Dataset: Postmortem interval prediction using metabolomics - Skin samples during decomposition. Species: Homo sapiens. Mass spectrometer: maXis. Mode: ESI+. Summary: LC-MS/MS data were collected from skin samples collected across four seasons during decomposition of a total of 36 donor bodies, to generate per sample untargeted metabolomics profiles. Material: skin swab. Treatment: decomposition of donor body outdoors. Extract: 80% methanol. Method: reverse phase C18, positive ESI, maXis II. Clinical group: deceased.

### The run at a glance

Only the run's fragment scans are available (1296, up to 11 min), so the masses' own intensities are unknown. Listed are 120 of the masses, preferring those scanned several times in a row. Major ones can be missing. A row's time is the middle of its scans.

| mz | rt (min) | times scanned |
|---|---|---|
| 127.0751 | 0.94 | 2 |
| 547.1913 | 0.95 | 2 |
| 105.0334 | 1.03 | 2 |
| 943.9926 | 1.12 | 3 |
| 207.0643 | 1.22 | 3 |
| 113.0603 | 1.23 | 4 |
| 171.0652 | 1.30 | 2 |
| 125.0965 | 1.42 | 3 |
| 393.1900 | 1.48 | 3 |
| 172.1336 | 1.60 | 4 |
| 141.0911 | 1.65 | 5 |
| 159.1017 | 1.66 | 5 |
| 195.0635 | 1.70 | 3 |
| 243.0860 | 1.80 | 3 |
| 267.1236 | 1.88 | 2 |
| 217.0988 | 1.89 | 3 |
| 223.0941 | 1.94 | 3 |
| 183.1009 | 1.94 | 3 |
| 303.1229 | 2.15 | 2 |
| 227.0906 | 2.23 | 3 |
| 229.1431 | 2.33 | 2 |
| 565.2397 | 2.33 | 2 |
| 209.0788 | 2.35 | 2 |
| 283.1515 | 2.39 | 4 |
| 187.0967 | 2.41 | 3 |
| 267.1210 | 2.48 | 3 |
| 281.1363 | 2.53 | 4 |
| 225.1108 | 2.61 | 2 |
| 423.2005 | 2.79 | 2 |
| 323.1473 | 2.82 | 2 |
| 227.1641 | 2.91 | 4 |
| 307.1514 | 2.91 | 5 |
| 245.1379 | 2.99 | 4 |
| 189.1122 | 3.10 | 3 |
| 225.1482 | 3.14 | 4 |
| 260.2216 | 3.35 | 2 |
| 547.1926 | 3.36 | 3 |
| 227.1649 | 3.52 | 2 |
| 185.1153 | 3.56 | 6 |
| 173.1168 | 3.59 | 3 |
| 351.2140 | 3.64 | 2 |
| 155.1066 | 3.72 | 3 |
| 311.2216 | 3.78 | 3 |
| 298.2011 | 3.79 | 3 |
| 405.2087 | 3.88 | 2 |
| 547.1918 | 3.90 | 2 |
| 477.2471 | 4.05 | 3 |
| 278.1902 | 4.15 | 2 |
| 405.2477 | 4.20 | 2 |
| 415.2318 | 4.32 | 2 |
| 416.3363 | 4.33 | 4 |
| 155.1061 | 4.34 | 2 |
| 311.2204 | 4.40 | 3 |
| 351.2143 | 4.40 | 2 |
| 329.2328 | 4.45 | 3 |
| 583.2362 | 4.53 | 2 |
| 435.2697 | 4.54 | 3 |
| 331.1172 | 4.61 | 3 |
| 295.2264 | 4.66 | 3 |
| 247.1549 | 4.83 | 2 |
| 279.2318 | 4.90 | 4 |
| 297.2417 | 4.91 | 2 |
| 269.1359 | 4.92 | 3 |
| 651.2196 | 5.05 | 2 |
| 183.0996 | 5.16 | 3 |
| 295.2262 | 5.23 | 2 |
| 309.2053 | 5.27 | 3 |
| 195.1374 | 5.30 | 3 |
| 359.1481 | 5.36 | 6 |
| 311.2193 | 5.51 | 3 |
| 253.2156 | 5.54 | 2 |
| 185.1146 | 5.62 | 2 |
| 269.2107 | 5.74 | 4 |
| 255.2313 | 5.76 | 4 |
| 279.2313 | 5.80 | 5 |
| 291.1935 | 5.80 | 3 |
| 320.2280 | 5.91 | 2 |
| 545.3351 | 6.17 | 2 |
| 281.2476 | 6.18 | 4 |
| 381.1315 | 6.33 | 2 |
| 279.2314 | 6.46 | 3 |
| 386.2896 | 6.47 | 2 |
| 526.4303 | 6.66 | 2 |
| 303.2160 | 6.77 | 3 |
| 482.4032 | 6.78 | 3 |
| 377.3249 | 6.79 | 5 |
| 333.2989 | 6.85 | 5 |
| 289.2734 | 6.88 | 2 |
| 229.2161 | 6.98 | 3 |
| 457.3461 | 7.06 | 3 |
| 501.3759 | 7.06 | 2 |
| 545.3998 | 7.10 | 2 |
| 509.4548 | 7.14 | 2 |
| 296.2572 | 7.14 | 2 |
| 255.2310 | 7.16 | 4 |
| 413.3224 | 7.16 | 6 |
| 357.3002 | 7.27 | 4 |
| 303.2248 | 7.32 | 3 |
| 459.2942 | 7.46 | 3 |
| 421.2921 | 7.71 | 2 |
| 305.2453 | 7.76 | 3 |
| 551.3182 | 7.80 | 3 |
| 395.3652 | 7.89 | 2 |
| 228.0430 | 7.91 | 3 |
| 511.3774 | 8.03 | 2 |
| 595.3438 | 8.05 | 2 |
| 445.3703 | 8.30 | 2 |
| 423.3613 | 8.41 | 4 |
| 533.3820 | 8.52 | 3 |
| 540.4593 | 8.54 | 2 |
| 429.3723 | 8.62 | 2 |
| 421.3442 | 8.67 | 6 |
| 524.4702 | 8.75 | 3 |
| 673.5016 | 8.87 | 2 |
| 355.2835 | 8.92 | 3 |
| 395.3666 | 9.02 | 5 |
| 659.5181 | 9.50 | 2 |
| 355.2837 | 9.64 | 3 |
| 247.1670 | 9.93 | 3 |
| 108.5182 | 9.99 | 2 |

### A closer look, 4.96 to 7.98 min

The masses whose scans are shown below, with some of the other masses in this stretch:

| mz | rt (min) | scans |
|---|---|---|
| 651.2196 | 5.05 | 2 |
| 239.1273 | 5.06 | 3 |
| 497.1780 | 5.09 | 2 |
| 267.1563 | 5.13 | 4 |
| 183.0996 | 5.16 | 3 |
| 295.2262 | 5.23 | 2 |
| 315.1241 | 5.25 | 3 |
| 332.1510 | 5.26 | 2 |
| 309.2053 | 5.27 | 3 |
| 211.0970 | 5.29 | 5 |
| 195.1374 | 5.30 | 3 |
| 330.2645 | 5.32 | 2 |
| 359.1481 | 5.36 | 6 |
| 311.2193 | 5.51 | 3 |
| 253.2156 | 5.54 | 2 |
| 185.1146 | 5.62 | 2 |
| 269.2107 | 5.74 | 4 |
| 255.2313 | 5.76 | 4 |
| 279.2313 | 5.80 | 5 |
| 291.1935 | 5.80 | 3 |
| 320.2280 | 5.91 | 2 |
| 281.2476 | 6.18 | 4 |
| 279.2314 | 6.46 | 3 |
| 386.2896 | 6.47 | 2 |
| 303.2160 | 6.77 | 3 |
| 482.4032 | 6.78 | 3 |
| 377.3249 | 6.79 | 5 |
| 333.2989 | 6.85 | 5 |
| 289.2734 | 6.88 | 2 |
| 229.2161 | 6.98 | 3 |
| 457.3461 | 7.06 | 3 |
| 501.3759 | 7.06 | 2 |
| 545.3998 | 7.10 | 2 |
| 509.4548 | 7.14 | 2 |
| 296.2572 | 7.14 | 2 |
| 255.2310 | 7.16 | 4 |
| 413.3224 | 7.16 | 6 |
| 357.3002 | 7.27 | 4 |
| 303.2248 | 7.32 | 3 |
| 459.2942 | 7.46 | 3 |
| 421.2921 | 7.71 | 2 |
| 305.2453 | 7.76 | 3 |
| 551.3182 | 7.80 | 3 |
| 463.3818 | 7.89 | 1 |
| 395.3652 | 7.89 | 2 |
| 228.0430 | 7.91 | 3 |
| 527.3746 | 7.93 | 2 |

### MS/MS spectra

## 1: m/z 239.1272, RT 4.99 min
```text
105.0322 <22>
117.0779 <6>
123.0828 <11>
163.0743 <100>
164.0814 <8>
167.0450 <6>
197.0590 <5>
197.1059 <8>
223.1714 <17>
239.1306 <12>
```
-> Ion C13H19O4+, likely [M+H]+ of C13H18O4; structure open. Likely class: Benzene and substituted derivatives. This scan alone may not settle the call.
Peak formulas, by exact mass:
  m/z 239.1306 precursor
  m/z 163.0743 C10H11O2+ loss of C3H8O2
  m/z 105.0322 C7H5O+
Candidates for C13H18O4 [M+H]+, with the chance of each:
  1-(2-hydroxypropoxy)propan-2-yl benzoate, CC(O)COCC(C)OC(=O)c1ccccc1 17%
  1-(1-hydroxypropan-2-yloxy)propan-2-yl benzoate, CC(CO)OCC(C)OC(=O)c1ccccc1 8%
  2-(2-hydroxypropoxy)propyl benzoate, CC(O)COC(C)COC(=O)c1ccccc1 8%
  3-(3-hydroxypropoxy)propyl benzoate, O=C(OCCCOCCCO)c1ccccc1 5%
  2-(1-hydroxypropan-2-yloxy)propyl benzoate, CC(CO)OC(C)COC(=O)c1ccccc1 4%
  something else 58%

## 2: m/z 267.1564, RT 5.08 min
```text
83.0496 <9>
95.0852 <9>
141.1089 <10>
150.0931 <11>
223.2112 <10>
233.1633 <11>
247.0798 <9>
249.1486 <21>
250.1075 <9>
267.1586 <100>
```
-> Best ion formula, uncertain: C15H23O4+. This scan alone may not settle the call.

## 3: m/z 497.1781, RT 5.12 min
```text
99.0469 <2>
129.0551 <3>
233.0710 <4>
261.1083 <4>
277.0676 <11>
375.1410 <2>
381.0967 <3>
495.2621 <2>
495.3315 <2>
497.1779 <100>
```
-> Ion C25H30NaO9+, likely [M+Na]+ of C25H30O9; structure open. Likely class: Benzene and substituted derivatives. This scan alone may not settle the call.
Peak formulas, by exact mass:
  m/z 497.1779 precursor
  m/z 381.0967 C19H18NaO7+
  m/z 277.0676 C12H14NaO6+
  m/z 261.1083 C13H18NaO4+
  m/z 129.0551 C6H9O3+

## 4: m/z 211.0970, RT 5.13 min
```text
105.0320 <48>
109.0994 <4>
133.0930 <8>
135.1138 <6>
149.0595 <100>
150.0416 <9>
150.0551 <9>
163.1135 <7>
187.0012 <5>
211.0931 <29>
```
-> [M+H]+ of C11H14O4, probably 2-(2-Hydroxyethoxy)ethyl benzoate, O=C(OCCOCCO)c1ccccc1. Likely class: Benzene and substituted derivatives. This scan alone may not settle the call.
Peak formulas, by exact mass:
  m/z 149.0595 C9H9O2+ (piece *CCOC(=O)c1ccccc1)
  m/z 105.0320 C7H5O+ benzoyl
Candidates for C11H14O4 [M+H]+, with the chance of each:
  2-(2-Hydroxyethoxy)ethyl benzoate, O=C(OCCOCCO)c1ccccc1 77%
  something else 23%

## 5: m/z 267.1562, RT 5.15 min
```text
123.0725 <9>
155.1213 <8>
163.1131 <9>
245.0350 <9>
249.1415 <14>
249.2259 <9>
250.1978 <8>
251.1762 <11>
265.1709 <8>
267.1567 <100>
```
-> Best ion formula, uncertain: C15H23O4+. This scan alone may not settle the call.

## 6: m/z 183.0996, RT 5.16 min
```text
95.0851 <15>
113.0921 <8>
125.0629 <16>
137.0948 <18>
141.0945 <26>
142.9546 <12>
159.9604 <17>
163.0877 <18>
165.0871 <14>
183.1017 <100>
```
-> Best ion formula, uncertain: C10H15O3+. This scan alone may not settle the call.

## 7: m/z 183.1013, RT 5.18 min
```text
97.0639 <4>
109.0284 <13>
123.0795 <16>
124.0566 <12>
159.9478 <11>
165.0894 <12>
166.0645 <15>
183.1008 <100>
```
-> Best ion formula, uncertain: C10H15O3+.
Peak formulas, by exact mass:
  m/z 183.1008 precursor
  m/z 165.0894 C10H13O2+ loss of H2O
  m/z 123.0795 C8H11O+ loss of C2H4O2
  m/z 109.0284 C6H5O2+ loss of C4H10O
  m/z 97.0639 C6H9O+ loss of C4H6O2
Candidates for C10H14O3 [M+H]+, with the chance of each:
  2-acetyl-3-hydroxy-4,4-dimethylcyclohex-2-en-1-one, CC(=O)C1=C(O)C(C)(C)CCC1=O 20%
  3-oxoocta-1,4-dien-2-yl acetate, C=C(OC(C)=O)C(=O)C=CCCC 7%
  5-acetyl-2,2,6-trimethyl-3H-pyran-4-one, CC(=O)C1=C(C)OC(C)(C)CC1=O 4%
  something else 69%

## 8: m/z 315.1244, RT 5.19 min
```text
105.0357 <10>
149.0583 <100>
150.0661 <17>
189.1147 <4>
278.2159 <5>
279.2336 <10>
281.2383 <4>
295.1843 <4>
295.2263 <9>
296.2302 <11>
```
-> Ion C18H19O5+, likely [M+H]+ of C18H18O5; structure open. This scan alone may not settle the call.
Peak formulas, by exact mass:
  m/z 149.0583 C9H9O2+
Candidates for C18H18O5 [M+H]+, with the chance of each:
  Diethylene glycol dibenzoate, O=C(OCCOCCOC(=O)c1ccccc1)c1ccccc1 15%
  something else 85%

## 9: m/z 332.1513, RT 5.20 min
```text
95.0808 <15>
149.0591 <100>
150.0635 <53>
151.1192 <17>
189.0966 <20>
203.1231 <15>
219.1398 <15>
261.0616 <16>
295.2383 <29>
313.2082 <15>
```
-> Best ion formula, uncertain: C18H22NO5+. This scan alone may not settle the call.

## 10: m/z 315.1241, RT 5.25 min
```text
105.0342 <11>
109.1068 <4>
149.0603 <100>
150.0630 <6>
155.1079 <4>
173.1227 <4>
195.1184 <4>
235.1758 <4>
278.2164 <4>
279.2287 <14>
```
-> [M+H]+ of C18H18O5, probably Diethylene glycol dibenzoate, O=C(OCCOCCOC(=O)c1ccccc1)c1ccccc1. This scan alone may not settle the call.
Peak formulas, by exact mass:
  m/z 149.0603 C9H9O2+ (piece *CCOC(=O)c1ccccc1)
  m/z 105.0342 C7H5O+ benzoyl
Candidates for C18H18O5 [M+H]+, with the chance of each:
  Diethylene glycol dibenzoate, O=C(OCCOCCOC(=O)c1ccccc1)c1ccccc1 82%
  something else 18%

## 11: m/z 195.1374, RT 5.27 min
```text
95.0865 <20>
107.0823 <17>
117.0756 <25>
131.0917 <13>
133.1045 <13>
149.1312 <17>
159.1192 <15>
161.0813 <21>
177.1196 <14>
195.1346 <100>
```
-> Neutral losses: CH2O2 to 149.1312. Fragments with one fitting formula: 95.0865 C7H11+.

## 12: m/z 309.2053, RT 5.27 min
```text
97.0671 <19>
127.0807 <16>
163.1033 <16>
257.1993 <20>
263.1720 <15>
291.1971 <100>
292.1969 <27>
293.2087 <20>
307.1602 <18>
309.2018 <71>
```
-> Neutral losses: H2O to 291.1971.

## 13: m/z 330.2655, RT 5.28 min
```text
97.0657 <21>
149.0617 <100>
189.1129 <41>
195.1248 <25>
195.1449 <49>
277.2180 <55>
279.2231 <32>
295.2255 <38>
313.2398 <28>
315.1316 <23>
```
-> Best ion formula, uncertain: C18H36NO4+. This scan alone may not settle the call. Some main peaks are unassigned, so the spectrum may be mixed.

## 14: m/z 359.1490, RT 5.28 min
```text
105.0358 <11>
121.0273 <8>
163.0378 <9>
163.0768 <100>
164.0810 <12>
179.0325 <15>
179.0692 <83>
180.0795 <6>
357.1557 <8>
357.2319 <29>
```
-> Ion C20H23O6+, likely [M+H]+ of C20H22O6; structure open. Likely class: Benzene and substituted derivatives.
Peak formulas, by exact mass:
  m/z 179.0692 C10H11O3+
  m/z 179.0325 C9H7O4+
  m/z 163.0768 C10H11O2+
  m/z 163.0378 C9H7O3+
  m/z 121.0273 C7H5O2+

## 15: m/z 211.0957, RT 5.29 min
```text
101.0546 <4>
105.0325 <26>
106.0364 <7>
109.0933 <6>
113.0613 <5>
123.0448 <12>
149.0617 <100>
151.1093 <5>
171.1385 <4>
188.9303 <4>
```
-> Composition C11H15O4+; not identified further. This scan alone may not settle the call. Some main peaks are unassigned, so the spectrum may be mixed.

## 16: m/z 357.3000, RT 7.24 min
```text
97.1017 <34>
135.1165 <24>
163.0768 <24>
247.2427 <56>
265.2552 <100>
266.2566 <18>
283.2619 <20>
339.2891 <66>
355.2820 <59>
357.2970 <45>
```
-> Composition C21H41O4+; not identified further.
Peak formulas, by exact mass:
  m/z 357.2970 precursor
  m/z 339.2891 C21H39O3+ loss of H2O
  m/z 283.2619 C18H35O2+ loss of C3H6O2
  m/z 265.2552 C18H33O+ loss of C3H8O3
  m/z 247.2427 C18H31+
  m/z 135.1165 C10H15+
  m/z 97.1017 C7H13+

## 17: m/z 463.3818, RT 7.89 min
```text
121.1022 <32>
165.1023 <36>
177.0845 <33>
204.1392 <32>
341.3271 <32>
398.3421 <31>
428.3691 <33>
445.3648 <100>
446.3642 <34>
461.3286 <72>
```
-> Best ion formula, uncertain: C29H51O4+. This scan alone may not settle the call. Some main peaks are unassigned, so the spectrum may be mixed.

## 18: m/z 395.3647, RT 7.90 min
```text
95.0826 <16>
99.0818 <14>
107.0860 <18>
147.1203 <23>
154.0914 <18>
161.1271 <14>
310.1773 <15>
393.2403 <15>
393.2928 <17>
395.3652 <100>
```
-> Best ion formula, uncertain: C29H47+. This scan alone may not settle the call. Some main peaks are unassigned, so the spectrum may be mixed.

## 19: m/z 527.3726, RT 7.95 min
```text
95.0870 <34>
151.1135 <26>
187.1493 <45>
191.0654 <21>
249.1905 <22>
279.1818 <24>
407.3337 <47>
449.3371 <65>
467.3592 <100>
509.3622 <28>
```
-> Best ion formula, uncertain: C33H51O5+.
Peak formulas, by exact mass:
  m/z 509.3622 C33H49O4+ loss of H2O
  m/z 449.3371 C31H45O2+ loss of C2H6O3
  m/z 407.3337 C29H43O+
  m/z 187.1493 C14H19+
  m/z 151.1135 C10H15O+
  m/z 95.0870 C7H11+
Candidates for C33H50O5 [M+H]+, with the chance of each:
  Versisponic acid C, C=C(CCC(C(=O)O)C1CC(OC(C)=O)C2(C)C3=C(CCC12C)C1(C)CCC(=O)C(C)(C)C1CC3)C(C)C 9%
  Fomefficinic acid E, C=C(CCC(C(=O)O)C1CC(OC(C)=O)C2(C)C3=CCC4C(C)(C)C(=O)CCC4(C)C3CCC12C)C(C)C 3%
  something else 88%

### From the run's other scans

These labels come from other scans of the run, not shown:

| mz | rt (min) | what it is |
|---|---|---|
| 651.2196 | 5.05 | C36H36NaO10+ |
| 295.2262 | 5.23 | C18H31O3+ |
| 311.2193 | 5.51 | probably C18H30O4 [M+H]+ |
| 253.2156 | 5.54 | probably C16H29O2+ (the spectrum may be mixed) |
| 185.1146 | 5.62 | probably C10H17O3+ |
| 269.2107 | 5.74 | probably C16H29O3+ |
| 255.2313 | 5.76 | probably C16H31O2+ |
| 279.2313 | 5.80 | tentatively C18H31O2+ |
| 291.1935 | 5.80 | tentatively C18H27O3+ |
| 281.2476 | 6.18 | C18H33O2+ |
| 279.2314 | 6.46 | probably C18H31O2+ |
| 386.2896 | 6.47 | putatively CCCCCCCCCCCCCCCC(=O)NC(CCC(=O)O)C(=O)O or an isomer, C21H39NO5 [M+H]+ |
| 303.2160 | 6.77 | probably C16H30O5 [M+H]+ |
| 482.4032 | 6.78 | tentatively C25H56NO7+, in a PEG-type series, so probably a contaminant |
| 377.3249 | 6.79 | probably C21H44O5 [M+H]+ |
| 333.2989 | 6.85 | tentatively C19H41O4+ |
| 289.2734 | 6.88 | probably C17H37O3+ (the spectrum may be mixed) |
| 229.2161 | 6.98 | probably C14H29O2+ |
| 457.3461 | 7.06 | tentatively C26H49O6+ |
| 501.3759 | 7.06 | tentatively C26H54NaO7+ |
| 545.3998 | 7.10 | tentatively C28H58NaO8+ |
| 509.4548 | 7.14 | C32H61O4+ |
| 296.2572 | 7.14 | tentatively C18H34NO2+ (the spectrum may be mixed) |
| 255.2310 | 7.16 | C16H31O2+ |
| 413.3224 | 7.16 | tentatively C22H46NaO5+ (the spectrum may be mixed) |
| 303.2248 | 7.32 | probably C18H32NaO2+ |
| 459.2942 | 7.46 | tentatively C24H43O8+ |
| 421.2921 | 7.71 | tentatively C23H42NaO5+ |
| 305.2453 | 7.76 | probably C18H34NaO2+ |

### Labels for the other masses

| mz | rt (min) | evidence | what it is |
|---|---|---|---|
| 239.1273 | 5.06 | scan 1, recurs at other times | probably C13H18O4 [M+H]+ (perhaps background, or a peak's tail) |
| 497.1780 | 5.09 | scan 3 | probably C25H30O9 [M+Na]+ |
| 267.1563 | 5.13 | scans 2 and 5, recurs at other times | tentatively C15H23O4+ (perhaps background, or a peak's tail) |
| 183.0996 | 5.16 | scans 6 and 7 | tentatively C10H15O3+ |
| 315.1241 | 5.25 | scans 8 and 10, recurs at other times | likely Diethylene glycol dibenzoate, C18H18O5 [M+H]+, usually a lab contaminant (perhaps background, or a peak's tail) |
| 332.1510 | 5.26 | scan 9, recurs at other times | tentatively C18H22NO5+ (perhaps background, or a peak's tail) |
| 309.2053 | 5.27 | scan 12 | unassigned |
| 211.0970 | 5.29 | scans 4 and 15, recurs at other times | likely 2-(2-Hydroxyethoxy)ethyl benzoate, C11H14O4 [M+H]+, usually a lab contaminant (perhaps background, or a peak's tail) |
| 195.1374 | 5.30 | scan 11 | unassigned |
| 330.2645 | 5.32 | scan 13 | tentatively C18H36NO4+ (the spectrum may be mixed) |
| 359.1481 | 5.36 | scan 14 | probably C20H22O6 [M+H]+ |
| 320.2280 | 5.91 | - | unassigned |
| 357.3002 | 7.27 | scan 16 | C21H41O4+ |
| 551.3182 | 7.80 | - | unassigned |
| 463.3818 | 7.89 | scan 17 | tentatively C29H51O4+ (the spectrum may be mixed) |
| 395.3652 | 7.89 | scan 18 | tentatively C29H47+ (the spectrum may be mixed) |
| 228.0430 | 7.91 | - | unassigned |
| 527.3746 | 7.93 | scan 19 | tentatively C33H51O5+ |